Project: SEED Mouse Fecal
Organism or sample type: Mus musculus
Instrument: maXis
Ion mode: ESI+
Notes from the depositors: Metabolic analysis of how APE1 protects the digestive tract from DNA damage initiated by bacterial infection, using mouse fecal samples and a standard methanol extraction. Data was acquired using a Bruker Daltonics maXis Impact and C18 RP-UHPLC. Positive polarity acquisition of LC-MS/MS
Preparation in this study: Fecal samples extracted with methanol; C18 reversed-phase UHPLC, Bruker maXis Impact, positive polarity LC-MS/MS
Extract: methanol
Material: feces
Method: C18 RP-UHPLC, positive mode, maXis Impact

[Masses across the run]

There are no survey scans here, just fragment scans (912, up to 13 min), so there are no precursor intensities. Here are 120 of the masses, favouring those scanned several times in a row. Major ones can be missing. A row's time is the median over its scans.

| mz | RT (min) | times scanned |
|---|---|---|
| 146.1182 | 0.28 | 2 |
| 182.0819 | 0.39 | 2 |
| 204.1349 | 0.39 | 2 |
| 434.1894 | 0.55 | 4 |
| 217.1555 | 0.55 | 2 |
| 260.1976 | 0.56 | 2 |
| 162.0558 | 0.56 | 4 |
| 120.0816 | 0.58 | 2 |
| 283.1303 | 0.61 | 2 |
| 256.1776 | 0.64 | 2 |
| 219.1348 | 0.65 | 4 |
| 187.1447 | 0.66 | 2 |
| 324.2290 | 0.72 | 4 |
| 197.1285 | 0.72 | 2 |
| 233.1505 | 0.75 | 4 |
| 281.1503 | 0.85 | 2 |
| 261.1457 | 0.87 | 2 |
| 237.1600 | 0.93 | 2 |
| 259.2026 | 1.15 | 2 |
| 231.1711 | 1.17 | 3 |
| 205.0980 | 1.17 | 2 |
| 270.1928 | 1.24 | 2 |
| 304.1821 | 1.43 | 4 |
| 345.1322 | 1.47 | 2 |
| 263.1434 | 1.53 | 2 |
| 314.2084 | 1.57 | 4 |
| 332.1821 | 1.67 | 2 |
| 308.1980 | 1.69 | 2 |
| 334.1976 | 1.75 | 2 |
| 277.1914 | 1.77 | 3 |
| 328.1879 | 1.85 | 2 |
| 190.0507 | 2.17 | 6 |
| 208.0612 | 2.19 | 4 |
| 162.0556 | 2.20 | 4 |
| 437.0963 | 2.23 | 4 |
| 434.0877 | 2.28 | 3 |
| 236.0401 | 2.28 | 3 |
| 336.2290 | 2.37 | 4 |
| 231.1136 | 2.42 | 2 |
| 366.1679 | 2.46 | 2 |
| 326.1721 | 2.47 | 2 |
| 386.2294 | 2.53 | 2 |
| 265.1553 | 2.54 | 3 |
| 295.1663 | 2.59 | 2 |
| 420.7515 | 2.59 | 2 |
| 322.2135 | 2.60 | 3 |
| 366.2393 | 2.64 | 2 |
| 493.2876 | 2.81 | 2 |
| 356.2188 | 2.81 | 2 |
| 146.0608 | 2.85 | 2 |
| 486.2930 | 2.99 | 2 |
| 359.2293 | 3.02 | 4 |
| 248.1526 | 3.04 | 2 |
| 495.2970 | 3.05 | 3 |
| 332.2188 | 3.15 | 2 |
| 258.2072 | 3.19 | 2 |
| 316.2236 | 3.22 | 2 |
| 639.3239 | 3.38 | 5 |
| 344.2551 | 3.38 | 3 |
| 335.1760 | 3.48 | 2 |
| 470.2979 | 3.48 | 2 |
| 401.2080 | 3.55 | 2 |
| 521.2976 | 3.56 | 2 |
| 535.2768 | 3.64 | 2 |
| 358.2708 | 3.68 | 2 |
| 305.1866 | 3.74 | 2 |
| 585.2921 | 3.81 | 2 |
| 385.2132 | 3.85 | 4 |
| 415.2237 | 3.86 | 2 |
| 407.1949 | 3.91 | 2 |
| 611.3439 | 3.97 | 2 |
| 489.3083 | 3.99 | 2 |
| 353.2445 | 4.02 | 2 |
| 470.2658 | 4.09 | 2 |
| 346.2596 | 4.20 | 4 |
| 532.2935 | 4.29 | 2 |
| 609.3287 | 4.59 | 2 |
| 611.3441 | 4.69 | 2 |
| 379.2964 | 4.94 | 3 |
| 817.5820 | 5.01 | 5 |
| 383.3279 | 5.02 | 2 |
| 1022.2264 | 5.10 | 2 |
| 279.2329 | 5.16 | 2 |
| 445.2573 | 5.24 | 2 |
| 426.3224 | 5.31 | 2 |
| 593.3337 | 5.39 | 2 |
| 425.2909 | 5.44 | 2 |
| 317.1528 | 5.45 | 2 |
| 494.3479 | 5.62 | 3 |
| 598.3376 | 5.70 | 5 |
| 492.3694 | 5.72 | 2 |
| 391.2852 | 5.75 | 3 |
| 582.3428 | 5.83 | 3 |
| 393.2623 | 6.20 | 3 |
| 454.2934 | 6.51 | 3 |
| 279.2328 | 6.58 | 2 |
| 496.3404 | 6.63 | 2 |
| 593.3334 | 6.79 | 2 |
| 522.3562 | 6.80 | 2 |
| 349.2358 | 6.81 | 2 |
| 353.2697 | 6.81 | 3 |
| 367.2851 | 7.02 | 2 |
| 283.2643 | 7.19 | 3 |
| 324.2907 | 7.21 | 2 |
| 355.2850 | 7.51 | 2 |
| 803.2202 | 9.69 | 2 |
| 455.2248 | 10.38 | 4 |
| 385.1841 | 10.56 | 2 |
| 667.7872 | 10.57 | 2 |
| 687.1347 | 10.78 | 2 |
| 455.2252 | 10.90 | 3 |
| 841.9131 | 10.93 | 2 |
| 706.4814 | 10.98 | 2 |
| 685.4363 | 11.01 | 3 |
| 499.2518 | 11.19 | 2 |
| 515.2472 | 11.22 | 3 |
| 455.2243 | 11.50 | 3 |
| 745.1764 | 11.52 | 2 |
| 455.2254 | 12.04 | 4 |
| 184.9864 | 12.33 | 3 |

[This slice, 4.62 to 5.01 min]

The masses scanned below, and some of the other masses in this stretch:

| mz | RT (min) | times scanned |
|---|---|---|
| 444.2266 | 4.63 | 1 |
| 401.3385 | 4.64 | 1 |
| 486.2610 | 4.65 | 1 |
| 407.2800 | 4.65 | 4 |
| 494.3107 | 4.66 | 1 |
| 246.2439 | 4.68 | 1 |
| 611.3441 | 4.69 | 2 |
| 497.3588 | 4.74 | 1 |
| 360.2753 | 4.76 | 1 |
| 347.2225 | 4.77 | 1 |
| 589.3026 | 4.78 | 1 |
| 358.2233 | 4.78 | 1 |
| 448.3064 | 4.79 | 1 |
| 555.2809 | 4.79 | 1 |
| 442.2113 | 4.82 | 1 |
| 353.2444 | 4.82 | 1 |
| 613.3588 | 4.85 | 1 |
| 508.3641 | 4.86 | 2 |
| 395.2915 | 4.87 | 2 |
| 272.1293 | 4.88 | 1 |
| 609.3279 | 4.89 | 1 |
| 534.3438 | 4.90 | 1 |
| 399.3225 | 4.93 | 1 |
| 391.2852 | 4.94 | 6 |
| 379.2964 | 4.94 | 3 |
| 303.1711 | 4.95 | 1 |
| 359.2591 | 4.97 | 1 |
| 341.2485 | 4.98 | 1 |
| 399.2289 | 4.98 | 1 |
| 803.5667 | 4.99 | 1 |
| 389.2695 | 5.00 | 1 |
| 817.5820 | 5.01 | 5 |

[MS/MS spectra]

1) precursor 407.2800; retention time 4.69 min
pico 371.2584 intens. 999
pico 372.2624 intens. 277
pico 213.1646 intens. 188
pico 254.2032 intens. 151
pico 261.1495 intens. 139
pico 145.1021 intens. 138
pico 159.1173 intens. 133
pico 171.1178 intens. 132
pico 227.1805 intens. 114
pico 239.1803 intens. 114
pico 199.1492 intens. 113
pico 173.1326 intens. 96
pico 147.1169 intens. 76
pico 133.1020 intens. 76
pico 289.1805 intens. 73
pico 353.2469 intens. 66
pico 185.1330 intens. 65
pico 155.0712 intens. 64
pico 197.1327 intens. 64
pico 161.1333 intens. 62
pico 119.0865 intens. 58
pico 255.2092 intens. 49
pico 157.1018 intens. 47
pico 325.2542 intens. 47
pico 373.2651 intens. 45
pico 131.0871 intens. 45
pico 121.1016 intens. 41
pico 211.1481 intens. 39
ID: Level 3: related to the [M+H-H2O]+ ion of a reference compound, CC(CCC(=O)O)C1CCC2(O)C3C(O)CC4CC(O)CCC4(C)C3CCC12C, with +O (+15.9949 Da). That gives C24H39O5+. Most simply an extra oxygen (hydroxylated or oxidized form), position undetermined. Treat the relationship as a lead only.
Peak assignments:
- 371.2584 = C24H35O3+ (2 H2O lost)
- 289.1805 = C18H25O3+
- 261.1495 = C16H21O3+
- 254.2032 = C19H26+•
- 227.1805 = C17H23+
- 213.1646 = C16H21+
- 199.1492 = C15H19+
- 185.1330 = C14H17+
- 173.1326 = C13H17+
- 171.1178 = C13H15+
- 161.1333 = C12H17+
- 159.1173 = C12H15+
- 157.1018 = C12H13+
- 147.1169 = C11H15+
- 145.1021 = C11H13+
- 133.1020 = C10H13+
- 131.0871 = C10H11+
- 121.1016 = C9H13+
- 119.0865 = C9H11+

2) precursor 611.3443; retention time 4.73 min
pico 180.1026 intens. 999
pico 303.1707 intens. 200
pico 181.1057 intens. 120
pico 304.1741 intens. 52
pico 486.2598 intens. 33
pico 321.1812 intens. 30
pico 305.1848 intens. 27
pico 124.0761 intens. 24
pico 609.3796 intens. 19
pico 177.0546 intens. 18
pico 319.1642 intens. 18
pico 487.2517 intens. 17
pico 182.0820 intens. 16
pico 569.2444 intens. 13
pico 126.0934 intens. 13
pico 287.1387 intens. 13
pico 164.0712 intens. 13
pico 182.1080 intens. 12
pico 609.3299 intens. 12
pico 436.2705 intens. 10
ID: C33H47N4O7+; most likely C33H46N4O7 as [M+H]+. No structure assigned. (p = 0.85). Class: Tetrapyrroles and derivatives.
Peak assignments:
- 303.1707 = C17H23N2O3+
- 180.1026 = C10H14NO2+

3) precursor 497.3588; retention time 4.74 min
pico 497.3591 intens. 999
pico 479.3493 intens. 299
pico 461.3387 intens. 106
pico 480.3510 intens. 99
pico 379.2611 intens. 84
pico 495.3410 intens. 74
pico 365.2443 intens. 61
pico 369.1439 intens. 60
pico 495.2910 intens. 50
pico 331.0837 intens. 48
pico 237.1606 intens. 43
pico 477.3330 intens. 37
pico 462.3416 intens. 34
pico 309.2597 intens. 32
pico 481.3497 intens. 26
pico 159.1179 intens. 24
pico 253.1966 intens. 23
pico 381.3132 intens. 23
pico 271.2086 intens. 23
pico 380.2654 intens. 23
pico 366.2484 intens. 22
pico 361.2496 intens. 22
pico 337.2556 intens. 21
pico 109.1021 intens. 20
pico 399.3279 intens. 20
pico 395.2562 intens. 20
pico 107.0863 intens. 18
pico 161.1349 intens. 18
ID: Ion formula probably C27H49N2O6+. (p = 0.62).
Peak assignments:
- 497.3591 = C27H49N2O6+ (precursor)
- 479.3493 = C27H47N2O5+ (H2O lost)
- 461.3387 = C27H45N2O4+ (2 H2O lost)
- 395.2562 = C21H35N2O5+
- 381.3132 = C22H41N2O3+
- 379.2611 = C21H35N2O4+
- 365.2443 = C20H33N2O4+
- 337.2556 = C24H33O+
- 271.2086 = C19H27O+
- 253.1966 = C19H25+
- 237.1606 = C13H21N2O2+
- 159.1179 = C12H15+
- 109.1021 = C8H13+
- 107.0863 = C8H11+

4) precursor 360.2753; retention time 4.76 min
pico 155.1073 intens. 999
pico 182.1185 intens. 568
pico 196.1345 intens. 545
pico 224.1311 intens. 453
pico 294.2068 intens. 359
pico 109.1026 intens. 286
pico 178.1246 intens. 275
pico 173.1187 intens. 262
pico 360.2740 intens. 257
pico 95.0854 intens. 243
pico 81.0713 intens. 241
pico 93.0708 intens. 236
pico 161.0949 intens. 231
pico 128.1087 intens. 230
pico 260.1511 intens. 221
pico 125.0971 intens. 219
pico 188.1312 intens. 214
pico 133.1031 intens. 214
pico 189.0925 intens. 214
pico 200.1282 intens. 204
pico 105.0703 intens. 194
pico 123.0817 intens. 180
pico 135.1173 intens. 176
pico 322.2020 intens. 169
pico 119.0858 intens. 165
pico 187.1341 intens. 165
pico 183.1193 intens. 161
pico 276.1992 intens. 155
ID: Formula candidates: C19H38NO5+, score 0.60. Under C19H38NO5+: assigned ions: 294.2068 C17H28NO3+, 260.1511 C12H22NO5+, 200.1282 C10H18NO3+, 196.1345 C11H18NO2+, 189.0925 C12H13O2+, 187.1341 C10H19O3+, 182.1185 C10H16NO2+, 173.1187 C9H17O3+, 155.1073 C9H15O2+, 135.1173 C10H15+, 128.1087 C7H14NO+, 125.0971 C8H13O+, 123.0817 C8H11O+, 119.0858 C9H11+, 109.1026 C8H13+, 105.0703 C8H9+, 95.0854 C7H11+, 93.0708 C7H9+, 81.0713 C6H9+. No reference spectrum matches.

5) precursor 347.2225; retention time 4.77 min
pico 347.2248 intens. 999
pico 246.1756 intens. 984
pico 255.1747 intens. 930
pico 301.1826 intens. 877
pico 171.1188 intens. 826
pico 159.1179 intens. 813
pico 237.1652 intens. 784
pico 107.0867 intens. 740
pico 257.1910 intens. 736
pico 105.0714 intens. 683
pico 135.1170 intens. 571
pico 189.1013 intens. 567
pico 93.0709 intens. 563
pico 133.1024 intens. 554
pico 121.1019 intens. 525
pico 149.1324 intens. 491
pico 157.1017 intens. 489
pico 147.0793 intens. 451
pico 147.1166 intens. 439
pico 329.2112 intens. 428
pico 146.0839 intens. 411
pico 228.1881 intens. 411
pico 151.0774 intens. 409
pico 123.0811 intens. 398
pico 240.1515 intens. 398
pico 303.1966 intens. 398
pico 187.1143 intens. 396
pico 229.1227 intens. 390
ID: Ion formula C21H31O4+; adduct and structure open. (p = 0.98).
Peak assignments:
- 347.2248 = C21H31O4+ (precursor)
- 329.2112 = C21H29O3+ (H2O lost)
- 303.1966 = C19H27O3+ (C2H4O lost)
- 301.1826 = C19H25O3+ (C2H6O lost)
- 257.1910 = C18H25O+ (C3H6O3 lost)
- 255.1747 = C18H23O+ (C3H8O3 lost)
- 240.1515 = C17H20O+•
- 237.1652 = C18H21+
- 229.1227 = C15H17O2+
- 228.1881 = C17H24+•
- 159.1179 = C12H15+
- 157.1017 = C12H13+
- 149.1324 = C11H17+
- 135.1170 = C10H15+
- 133.1024 = C10H13+
- 123.0811 = C8H11O+
- 121.1019 = C9H13+
- 107.0867 = C8H11+
- 105.0714 = C8H9+
- 93.0709 = C7H9+

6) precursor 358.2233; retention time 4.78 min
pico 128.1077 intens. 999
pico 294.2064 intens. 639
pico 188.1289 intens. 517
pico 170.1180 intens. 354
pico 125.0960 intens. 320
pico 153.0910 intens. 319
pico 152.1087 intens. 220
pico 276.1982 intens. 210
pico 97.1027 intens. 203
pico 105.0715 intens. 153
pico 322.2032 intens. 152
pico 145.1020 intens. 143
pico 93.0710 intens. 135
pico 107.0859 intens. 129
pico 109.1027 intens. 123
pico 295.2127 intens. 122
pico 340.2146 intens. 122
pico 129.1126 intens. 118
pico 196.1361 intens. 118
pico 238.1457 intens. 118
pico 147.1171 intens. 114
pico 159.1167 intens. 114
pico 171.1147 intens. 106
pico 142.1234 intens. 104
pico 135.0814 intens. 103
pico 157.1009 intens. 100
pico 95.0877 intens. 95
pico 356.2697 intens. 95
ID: Formula C18H31NO6 ([M+H]+), rings plus double bonds: 4. No structure assigned.
Peak assignments:
- 340.2146 = C18H30NO5+ (H2O lost)
- 322.2032 = C18H28NO4+ (2 H2O lost)
- 294.2064 = C17H28NO3+ (CH2O2 + H2O lost)
- 276.1982 = C17H26NO2+
- 238.1457 = C13H20NO3+
- 188.1289 = C9H18NO3+
- 170.1180 = C9H16NO2+
- 153.0910 = C9H13O2+
- 152.1087 = C9H14NO+
- 147.1171 = C11H15+
- 145.1020 = C11H13+
- 142.1234 = C8H16NO+
- 135.0814 = C9H11O+
- 128.1077 = C7H14NO+
- 125.0960 = C8H13O+
- 109.1027 = C8H13+
- 107.0859 = C8H11+
- 93.0710 = C7H9+

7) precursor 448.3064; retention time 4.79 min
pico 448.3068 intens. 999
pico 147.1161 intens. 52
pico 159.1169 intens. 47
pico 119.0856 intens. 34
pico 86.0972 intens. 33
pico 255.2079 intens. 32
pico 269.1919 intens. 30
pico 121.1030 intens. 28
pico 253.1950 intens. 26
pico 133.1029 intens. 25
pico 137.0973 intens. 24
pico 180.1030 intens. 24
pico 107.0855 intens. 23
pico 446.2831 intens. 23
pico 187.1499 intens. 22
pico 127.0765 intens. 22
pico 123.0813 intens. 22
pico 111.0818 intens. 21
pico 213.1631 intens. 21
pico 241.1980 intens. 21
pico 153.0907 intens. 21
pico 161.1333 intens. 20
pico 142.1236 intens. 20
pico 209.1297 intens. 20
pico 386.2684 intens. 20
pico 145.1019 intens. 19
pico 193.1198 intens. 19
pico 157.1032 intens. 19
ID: Ion formula probably C26H42NO5+.

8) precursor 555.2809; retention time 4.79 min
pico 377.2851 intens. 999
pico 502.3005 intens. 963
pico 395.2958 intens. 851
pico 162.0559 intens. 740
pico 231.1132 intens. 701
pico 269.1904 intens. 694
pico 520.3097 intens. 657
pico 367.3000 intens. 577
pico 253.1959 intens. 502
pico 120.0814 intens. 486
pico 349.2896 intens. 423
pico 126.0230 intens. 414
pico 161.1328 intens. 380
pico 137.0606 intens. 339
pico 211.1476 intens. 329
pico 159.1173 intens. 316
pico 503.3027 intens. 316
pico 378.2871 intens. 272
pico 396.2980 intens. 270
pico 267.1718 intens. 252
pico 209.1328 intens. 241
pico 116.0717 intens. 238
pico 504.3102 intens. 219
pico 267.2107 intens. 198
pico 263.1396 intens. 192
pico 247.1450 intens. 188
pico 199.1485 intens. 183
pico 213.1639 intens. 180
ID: C29H39N4O7+; most likely C29H38N4O7 as [M+H]+. No structure assigned. This scan alone may not settle the call. (p = 0.77).
Peak assignments:
- 395.2958 = C27H39O2+
- 377.2851 = C27H37O+
- 349.2896 = C26H37+
- 267.2107 = C20H27+
- 267.1718 = C14H23N2O3+
- 263.1396 = C14H19N2O3+
- 253.1959 = C19H25+
- 247.1450 = C14H19N2O2+
- 231.1132 = C13H15N2O2+
- 213.1639 = C16H21+
- 209.1328 = C16H17+
- 199.1485 = C15H19+
- 162.0559 = C9H8NO2+
- 161.1328 = C12H17+
- 159.1173 = C12H15+
- 137.0606 = C8H9O2+
- 120.0814 = C8H10N+
- 116.0717 = C5H10NO2+
Possible structures for C29H38N4O7 [M+H]+ (probability):
- CC(C)CC(N)C(=O)NC(C(=O)NC(Cc1ccccc1)C(=O)N1CCCC1C(=O)O)C(O)c1ccc(O)cc1 (in silico) 0.10
- not listed 0.90

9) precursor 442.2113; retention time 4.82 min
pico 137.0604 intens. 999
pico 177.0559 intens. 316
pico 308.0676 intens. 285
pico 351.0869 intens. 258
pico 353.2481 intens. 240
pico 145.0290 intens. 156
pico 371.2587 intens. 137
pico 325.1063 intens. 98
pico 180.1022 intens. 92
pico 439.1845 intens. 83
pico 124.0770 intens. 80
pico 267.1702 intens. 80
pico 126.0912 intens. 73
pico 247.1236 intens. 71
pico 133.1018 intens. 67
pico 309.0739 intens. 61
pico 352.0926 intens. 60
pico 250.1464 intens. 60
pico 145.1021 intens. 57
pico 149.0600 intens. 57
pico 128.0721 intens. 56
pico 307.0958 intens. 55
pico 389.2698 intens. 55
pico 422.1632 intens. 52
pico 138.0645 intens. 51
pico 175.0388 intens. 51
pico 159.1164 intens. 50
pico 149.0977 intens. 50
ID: Fragments with one fitting formula: 149.0977 C10H13O+, 145.1021 C11H13+, 133.1018 C10H13+, 128.0721 C6H10NO2+, 124.0770 C7H10NO+. Formula: undetermined. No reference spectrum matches.

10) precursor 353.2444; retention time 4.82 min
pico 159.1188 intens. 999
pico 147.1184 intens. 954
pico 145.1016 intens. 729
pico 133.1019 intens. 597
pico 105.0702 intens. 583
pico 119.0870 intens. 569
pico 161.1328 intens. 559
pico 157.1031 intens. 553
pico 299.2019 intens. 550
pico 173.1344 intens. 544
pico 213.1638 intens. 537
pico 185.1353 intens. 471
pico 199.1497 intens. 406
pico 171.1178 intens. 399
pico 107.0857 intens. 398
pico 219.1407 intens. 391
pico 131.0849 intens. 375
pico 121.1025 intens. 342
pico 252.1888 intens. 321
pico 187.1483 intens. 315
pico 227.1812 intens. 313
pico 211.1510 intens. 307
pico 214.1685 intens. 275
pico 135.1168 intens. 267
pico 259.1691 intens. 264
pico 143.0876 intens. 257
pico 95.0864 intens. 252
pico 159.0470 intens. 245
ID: Fragments with one fitting formula: 173.1344 C13H17+, 171.1178 C13H15+, 161.1328 C12H17+, 147.1184 C11H15+, 145.1016 C11H13+, 135.1168 C10H15+, 133.1019 C10H13+, 121.1025 C9H13+, 119.0870 C9H11+, 107.0857 C8H11+, 105.0702 C8H9+, 95.0864 C7H11+. Formula: undetermined. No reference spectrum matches.

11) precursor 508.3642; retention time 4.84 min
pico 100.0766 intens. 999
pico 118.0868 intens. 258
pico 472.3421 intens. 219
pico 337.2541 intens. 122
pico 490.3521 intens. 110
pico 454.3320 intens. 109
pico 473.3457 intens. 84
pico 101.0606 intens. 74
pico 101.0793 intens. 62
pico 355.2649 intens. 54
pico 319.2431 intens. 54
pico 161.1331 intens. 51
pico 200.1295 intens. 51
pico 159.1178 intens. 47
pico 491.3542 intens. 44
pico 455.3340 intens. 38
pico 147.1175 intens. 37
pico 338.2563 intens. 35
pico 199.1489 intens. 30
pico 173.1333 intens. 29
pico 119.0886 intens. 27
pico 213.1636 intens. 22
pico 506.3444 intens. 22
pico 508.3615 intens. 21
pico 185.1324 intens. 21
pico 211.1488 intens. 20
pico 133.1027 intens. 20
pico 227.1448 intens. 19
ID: C29H50NO6+; most likely C29H49NO6 as [M+H]+. No structure assigned. (p = 0.94). Class: Steroids and steroid derivatives.
Peak assignments:
- 508.3615 = C29H50NO6+ (precursor)
- 200.1295 = C10H18NO3+
- 161.1331 = C12H17+
- 159.1178 = C12H15+
- 118.0868 = C5H12NO2+
- 101.0606 = C5H9O2+
- 100.0766 = C5H10NO+

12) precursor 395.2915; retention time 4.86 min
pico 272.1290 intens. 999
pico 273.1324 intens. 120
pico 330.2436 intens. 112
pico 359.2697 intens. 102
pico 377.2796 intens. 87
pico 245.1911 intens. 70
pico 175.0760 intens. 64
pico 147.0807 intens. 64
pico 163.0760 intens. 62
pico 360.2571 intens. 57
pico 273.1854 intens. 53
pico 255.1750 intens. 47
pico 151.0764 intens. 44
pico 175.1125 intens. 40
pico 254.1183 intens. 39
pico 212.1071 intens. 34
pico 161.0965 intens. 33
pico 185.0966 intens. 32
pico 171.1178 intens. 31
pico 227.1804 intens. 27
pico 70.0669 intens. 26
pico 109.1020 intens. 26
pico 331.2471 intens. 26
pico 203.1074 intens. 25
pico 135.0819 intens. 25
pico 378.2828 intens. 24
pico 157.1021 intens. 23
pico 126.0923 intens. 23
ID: Ion formula C22H39N2O4+; adduct and structure open. This scan alone may not settle the call. Much of the strong signal is not assigned to this ion.

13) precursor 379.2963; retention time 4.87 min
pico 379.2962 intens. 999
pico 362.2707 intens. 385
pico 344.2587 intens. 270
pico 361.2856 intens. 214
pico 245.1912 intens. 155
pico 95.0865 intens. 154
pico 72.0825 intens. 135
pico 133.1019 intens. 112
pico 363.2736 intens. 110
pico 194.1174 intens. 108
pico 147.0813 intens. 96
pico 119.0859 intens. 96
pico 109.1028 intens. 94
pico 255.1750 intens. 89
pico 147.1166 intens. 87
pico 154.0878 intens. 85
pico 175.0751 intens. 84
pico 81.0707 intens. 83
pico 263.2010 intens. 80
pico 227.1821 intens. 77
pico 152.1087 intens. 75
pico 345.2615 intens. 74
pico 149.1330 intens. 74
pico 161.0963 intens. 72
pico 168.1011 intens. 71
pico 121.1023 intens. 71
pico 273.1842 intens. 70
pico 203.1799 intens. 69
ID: Ion formula C22H39N2O3+; adduct and structure open. (p = 0.94).
Peak assignments:
- 379.2962 = C22H39N2O3+ (precursor)
- 362.2707 = C22H36NO3+ (NH3 lost)
- 361.2856 = C22H37N2O2+ (H2O lost)
- 344.2587 = C22H34NO2+ (H2O + NH3 lost)
- 263.2010 = C17H27O2+
- 245.1912 = C17H25O+
- 203.1799 = C15H23+
- 161.0963 = C11H13O+
- 154.0878 = C8H12NO2+
- 152.1087 = C9H14NO+
- 149.1330 = C11H17+
- 147.0813 = C10H11O+
- 133.1019 = C10H13+
- 121.1023 = C9H13+
- 119.0859 = C9H11+
- 95.0865 = C7H11+
- 81.0707 = C6H9+

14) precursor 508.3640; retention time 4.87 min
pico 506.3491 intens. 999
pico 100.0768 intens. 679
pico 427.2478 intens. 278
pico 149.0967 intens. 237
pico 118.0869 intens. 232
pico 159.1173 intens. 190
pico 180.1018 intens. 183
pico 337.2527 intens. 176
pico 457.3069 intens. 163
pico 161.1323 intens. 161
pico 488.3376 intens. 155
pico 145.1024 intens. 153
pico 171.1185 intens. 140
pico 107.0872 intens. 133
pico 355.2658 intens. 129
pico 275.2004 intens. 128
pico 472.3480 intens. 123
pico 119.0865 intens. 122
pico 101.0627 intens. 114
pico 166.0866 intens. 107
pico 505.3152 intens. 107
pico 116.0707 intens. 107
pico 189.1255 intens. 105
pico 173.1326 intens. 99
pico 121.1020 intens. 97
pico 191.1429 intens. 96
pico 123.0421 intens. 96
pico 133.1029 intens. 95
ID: Ion formula probably C29H50NO6+.

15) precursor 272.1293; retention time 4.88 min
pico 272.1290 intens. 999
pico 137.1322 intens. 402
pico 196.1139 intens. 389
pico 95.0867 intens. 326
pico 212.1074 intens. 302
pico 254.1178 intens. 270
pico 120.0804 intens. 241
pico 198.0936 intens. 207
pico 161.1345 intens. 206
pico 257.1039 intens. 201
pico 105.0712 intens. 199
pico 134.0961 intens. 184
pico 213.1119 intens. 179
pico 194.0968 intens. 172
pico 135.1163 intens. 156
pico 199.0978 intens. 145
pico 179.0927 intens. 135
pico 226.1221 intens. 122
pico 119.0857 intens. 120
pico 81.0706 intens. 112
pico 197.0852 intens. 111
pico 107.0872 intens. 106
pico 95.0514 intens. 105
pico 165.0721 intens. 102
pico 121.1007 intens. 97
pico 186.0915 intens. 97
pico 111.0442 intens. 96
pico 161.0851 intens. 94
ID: Ion formula C16H18NO3+; adduct and structure open. This scan alone may not settle the call.

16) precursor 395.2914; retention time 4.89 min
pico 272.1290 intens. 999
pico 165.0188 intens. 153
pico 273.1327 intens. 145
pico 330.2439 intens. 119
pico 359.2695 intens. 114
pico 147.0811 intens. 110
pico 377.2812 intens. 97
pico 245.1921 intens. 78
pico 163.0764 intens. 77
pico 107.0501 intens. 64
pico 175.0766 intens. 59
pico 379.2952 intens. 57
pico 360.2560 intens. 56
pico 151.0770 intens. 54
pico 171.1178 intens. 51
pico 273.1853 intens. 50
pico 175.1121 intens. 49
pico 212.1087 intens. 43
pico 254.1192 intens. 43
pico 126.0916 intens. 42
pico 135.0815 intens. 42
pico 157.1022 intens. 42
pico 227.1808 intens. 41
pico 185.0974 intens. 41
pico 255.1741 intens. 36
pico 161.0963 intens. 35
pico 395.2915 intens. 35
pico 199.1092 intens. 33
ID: Ion formula probably C22H39N2O4+. This scan alone may not settle the call. Much of the strong signal is not assigned to this ion.

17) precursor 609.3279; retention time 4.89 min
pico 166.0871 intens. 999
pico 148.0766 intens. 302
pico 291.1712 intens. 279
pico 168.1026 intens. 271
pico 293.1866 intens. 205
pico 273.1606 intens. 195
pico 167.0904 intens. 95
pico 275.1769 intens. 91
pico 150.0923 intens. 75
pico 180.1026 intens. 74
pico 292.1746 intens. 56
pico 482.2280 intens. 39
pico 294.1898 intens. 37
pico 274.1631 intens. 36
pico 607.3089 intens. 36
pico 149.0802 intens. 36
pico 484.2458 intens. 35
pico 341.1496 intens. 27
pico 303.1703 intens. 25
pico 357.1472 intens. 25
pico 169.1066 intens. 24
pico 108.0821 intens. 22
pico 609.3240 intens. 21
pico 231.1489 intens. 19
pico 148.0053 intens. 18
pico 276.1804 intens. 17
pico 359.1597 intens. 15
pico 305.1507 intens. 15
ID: C33H45N4O7+; most likely C33H44N4O7 as [M+H]+. No structure assigned. (p = 0.87). Class: Tetrapyrroles and derivatives.
Peak assignments:
- 293.1866 = C16H25N2O3+
- 291.1712 = C16H23N2O3+
- 275.1769 = C16H23N2O2+
- 273.1606 = C16H21N2O2+
- 180.1026 = C10H14NO2+
- 168.1026 = C9H14NO2+
- 166.0871 = C9H12NO2+
- 150.0923 = C9H12NO+
- 148.0766 = C9H10NO+
Possible structures for C33H44N4O7 [M+H]+ (probability):
- CCC1=C(C)C(Cc2[nH]c(Cc3[nH]c(CC4NC(=O)C(C)=C4CCO)c(C)c3CCC(=O)O)c(CCC(=O)O)c2C)NC1=O 0.10
- not listed 0.90

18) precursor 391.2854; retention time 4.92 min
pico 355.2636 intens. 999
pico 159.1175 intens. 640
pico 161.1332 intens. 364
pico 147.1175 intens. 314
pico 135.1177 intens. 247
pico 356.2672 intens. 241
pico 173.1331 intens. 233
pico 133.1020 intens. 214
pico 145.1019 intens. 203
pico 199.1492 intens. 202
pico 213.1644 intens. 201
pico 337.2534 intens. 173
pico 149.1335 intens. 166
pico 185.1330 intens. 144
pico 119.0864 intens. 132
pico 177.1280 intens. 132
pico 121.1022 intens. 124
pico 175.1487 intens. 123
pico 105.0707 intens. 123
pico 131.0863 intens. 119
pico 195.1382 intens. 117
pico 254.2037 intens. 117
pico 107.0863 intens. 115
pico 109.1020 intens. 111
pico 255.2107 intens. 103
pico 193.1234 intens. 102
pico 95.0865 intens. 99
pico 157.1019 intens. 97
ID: C24H39O4+; most likely C24H38O4 as [M+H]+. No structure assigned. (p = 0.81). Class: Steroids and steroid derivatives.
Peak assignments:
- 355.2636 = C24H35O2+ (2 H2O lost)
- 337.2534 = C24H33O+ (3 H2O lost)
- 254.2037 = C19H26+•
- 213.1644 = C16H21+
- 199.1492 = C15H19+
- 195.1382 = C12H19O2+
- 193.1234 = C12H17O2+
- 185.1330 = C14H17+
- 177.1280 = C12H17O+
- 175.1487 = C13H19+
- 173.1331 = C13H17+
- 161.1332 = C12H17+
- 159.1175 = C12H15+
- 157.1019 = C12H13+
- 149.1335 = C11H17+
- 147.1175 = C11H15+
- 145.1019 = C11H13+
- 135.1177 = C10H15+
- 133.1020 = C10H13+
- 131.0863 = C10H11+
- 121.1022 = C9H13+
- 119.0864 = C9H11+
- 109.1020 = C8H13+
- 107.0863 = C8H11+
- 105.0707 = C8H9+
- 95.0865 = C7H11+
Possible structures (probability):
- CC(CCC(=O)O)C1CCC2C3CC(=O)C4CC(O)CCC4(C)C3CCC12C as [M+H]+ 0.16
- 3beta,7beta-Dihydroxychol-5-en-24-oic Acid, CC(CCC(=O)O)C1CCC2C3C(O)C=C4CC(O)CCC4(C)C3CCC12C as [M+H]+ 0.06
- Muricholic acid, CC(CCC(=O)O)C1CCC2C3C(O)C(O)C4CC(O)CCC4(C)C3CCC12C as [M+H-H2O]+ 0.04
- 12alpha-hydroxy-3-oxo-5beta-cholan-24-oate, CC(CCC(=O)O)C1CCC2C3CCC4CC(=O)CCC4(C)C3CC(O)C12C as [M+H]+ 0.04
- not listed 0.70

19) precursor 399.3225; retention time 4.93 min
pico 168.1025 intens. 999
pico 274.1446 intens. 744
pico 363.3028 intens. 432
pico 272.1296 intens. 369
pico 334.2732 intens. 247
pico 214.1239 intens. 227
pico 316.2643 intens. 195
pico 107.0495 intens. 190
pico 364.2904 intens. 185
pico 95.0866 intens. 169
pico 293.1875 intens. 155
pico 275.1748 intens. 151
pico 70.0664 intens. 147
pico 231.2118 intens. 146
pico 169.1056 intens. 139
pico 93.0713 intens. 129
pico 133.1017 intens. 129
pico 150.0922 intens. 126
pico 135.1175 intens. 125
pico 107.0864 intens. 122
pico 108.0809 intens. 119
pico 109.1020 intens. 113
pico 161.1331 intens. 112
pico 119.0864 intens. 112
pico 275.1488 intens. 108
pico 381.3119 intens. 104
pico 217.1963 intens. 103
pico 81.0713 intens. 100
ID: C22H43N2O4+; most likely C22H42N2O4 as [M+H]+. No structure assigned. (p = 0.74).
Peak assignments:
- 381.3119 = C22H41N2O3+ (H2O lost)
- 363.3028 = C22H39N2O2+ (2 H2O lost)
- 316.2643 = C21H34NO+
- 217.1963 = C16H25+
- 214.1239 = C14H16NO+
- 168.1025 = C9H14NO2+
- 161.1331 = C12H17+
- 150.0922 = C9H12NO+
- 135.1175 = C10H15+
- 133.1017 = C10H13+
- 119.0864 = C9H11+
- 109.1020 = C8H13+
- 108.0809 = C7H10N+
- 107.0864 = C8H11+
- 107.0495 = C7H7O+
- 95.0866 = C7H11+
- 93.0713 = C7H9+
- 81.0713 = C6H9+
- 70.0664 = C4H8N+

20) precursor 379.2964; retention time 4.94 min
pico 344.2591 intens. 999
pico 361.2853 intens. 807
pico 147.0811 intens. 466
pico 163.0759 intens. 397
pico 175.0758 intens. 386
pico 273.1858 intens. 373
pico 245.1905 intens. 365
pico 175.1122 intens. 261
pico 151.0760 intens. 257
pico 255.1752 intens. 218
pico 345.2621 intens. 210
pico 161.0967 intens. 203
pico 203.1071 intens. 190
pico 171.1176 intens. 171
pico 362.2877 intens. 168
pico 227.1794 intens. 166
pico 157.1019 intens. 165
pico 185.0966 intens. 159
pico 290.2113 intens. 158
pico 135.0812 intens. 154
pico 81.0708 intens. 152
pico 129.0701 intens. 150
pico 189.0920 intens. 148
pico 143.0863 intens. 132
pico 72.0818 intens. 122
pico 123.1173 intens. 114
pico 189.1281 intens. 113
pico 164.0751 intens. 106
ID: Ion formula probably C22H39N2O3+. (p = 0.54).
Peak assignments:
- 361.2853 = C22H37N2O2+ (H2O lost)
- 344.2591 = C22H34NO2+ (H2O + NH3 lost)
- 245.1905 = C17H25O+
- 203.1071 = C13H15O2+
- 189.1281 = C13H17O+
- 189.0920 = C12H13O2+
- 185.0966 = C13H13O+
- 175.1122 = C12H15O+
- 175.0758 = C11H11O2+
- 171.1176 = C13H15+
- 163.0759 = C10H11O2+
- 161.0967 = C11H13O+
- 157.1019 = C12H13+
- 151.0760 = C9H11O2+
- 147.0811 = C10H11O+
- 143.0863 = C11H11+
- 135.0812 = C9H11O+
- 129.0701 = C10H9+
- 123.1173 = C9H15+
- 81.0708 = C6H9+
- 72.0818 = C4H10N+

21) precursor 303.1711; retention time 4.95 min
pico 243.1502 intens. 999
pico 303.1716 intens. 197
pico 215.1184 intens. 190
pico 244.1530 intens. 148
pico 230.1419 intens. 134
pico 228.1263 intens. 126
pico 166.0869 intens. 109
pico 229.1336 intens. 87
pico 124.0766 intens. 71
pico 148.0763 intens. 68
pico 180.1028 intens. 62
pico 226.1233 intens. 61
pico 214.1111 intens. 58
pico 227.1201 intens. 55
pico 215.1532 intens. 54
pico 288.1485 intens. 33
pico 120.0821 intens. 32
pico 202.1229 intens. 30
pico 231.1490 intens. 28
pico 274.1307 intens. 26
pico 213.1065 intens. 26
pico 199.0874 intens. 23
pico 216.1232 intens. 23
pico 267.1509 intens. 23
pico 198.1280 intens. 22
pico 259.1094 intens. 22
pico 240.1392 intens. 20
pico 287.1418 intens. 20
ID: [M+H]+ of C17H22N2O3; a weak lead is CCC1=C(C)C(=O)NC1=Cc1[nH]c(C)c(CCC(=O)O)c1C or something close to it. (p = 0.52). Class: Tetrapyrroles and derivatives.
Peak assignments:
- 303.1716 = C17H23N2O3+ (precursor)
- 243.1502 = C15H19N2O+ (C2H4O2 lost)
- 230.1419 = C14H18N2O+•
- 229.1336 = C14H17N2O+ (C3H6O2 lost)
- 228.1263 = C14H16N2O+•
- 227.1201 = C14H15N2O+ (C3H8O2 lost)
- 226.1233 = C15H16NO+ (C2H7NO2 lost)
- 215.1184 = C13H15N2O+ (C4H8O2 lost)
- 180.1028 = C10H14NO2+
- 166.0869 = C9H12NO2+
- 148.0763 = C9H10NO+
- 124.0766 = C7H10NO+
Possible structures for C17H22N2O3 [M+H]+ (probability):
- CCC1=C(C)C(=O)NC1=Cc1[nH]c(C)c(CCC(=O)O)c1C 0.20
- CCC1=C(CC)C(=Cc2[nH]cc(CCC(=O)O)c2C)NC1=O 0.04
- CCC1=C(C)C(=O)NC1=Cc1cc(C)c(CCCC(=O)O)[nH]1 0.03
- not listed 0.73

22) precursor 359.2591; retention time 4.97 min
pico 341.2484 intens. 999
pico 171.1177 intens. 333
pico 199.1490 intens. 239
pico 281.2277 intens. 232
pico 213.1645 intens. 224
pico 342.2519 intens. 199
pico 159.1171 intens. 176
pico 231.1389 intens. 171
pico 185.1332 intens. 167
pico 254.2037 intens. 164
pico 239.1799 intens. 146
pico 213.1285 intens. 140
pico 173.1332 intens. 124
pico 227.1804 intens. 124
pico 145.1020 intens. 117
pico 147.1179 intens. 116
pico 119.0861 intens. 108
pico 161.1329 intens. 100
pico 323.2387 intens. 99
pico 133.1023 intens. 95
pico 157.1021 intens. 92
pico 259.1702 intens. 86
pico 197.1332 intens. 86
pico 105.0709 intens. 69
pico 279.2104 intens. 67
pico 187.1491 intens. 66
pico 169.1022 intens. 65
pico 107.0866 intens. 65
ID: Ion formula C23H35O3+; adduct and structure open. (p = 1.00). Class: Steroids and steroid derivatives.
Peak assignments:
- 341.2484 = C23H33O2+ (H2O lost)
- 323.2387 = C23H31O+ (2 H2O lost)
- 281.2277 = C21H29+ (C2H6O3 lost)
- 259.1702 = C17H23O2+
- 254.2037 = C19H26+•
- 239.1799 = C18H23+
- 231.1389 = C15H19O2+
- 227.1804 = C17H23+
- 213.1645 = C16H21+
- 213.1285 = C15H17O+
- 199.1490 = C15H19+
- 197.1332 = C15H17+
- 187.1491 = C14H19+
- 185.1332 = C14H17+
- 173.1332 = C13H17+
- 171.1177 = C13H15+
- 169.1022 = C13H13+
- 161.1329 = C12H17+
- 159.1171 = C12H15+
- 157.1021 = C12H13+
- 147.1179 = C11H15+
- 145.1020 = C11H13+
- 133.1023 = C10H13+
- 119.0861 = C9H11+
- 107.0866 = C8H11+
- 105.0709 = C8H9+

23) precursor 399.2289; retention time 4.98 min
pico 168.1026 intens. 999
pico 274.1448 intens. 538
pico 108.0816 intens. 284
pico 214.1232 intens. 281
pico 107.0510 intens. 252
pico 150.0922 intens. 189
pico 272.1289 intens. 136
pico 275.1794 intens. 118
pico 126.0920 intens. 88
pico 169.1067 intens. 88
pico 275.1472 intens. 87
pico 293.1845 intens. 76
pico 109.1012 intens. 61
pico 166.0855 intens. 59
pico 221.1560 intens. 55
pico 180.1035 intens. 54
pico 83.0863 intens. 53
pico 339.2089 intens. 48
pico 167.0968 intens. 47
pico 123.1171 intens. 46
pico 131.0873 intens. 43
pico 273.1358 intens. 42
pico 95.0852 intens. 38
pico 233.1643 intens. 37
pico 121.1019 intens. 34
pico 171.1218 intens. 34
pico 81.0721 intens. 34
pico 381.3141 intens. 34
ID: C23H31N2O4+; most likely C23H30N2O4 as [M+H]+. No structure assigned. (p = 0.80).
Peak assignments:
- 339.2089 = C21H27N2O2+ (C2H4O2 lost)
- 274.1448 = C16H20NO3+
- 272.1289 = C16H18NO3+
- 221.1560 = C14H21O2+
- 214.1232 = C14H16NO+
- 180.1035 = C10H14NO2+
- 168.1026 = C9H14NO2+
- 150.0922 = C9H12NO+
- 126.0920 = C7H12NO+
- 123.1171 = C9H15+
- 109.1012 = C8H13+
- 108.0816 = C7H10N+
- 83.0863 = C6H11+

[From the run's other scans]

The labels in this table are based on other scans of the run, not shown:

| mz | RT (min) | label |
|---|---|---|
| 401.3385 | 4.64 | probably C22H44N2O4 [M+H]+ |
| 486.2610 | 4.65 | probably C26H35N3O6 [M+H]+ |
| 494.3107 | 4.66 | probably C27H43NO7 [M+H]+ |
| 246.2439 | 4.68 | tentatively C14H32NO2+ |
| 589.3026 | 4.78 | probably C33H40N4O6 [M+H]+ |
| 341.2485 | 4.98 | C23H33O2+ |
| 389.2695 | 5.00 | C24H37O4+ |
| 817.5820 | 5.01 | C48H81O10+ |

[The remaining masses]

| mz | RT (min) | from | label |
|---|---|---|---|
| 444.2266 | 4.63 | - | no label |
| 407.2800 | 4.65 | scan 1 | C24H39O5+ |
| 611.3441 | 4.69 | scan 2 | probably C33H46N4O7 [M+H]+ |
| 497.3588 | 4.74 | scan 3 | tentatively C27H49N2O6+ |
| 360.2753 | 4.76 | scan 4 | no label |
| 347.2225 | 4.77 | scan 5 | C21H31O4+ |
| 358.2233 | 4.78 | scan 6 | probably C18H31NO6 [M+H]+ |
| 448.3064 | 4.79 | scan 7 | tentatively C26H42NO5+ |
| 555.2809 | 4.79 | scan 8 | probably C29H38N4O7 [M+H]+ |
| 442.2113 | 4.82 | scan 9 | no label |
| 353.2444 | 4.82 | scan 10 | no label |
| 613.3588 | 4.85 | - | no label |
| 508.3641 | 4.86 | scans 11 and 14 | probably C29H49NO6 [M+H]+ |
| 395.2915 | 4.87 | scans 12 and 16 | probably C22H39N2O4+ (the spectrum may be mixed) |
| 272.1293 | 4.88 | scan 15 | probably C16H18NO3+ |
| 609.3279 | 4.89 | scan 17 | probably C33H44N4O7 [M+H]+ |
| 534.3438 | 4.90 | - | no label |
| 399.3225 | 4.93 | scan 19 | probably C22H42N2O4 [M+H]+ |
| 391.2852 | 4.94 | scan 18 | probably C24H38O4 [M+H]+ |
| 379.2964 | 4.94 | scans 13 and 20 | C22H39N2O3+ |
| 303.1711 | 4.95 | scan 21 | tentatively CCC1=C(C)C(=O)NC1=Cc1[nH]c(C)c(CCC(=O)O)c1C or an isomer, C17H22N2O3 [M+H]+ |
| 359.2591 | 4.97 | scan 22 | C23H35O3+ |
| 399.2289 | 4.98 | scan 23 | probably C23H30N2O4 [M+H]+ |
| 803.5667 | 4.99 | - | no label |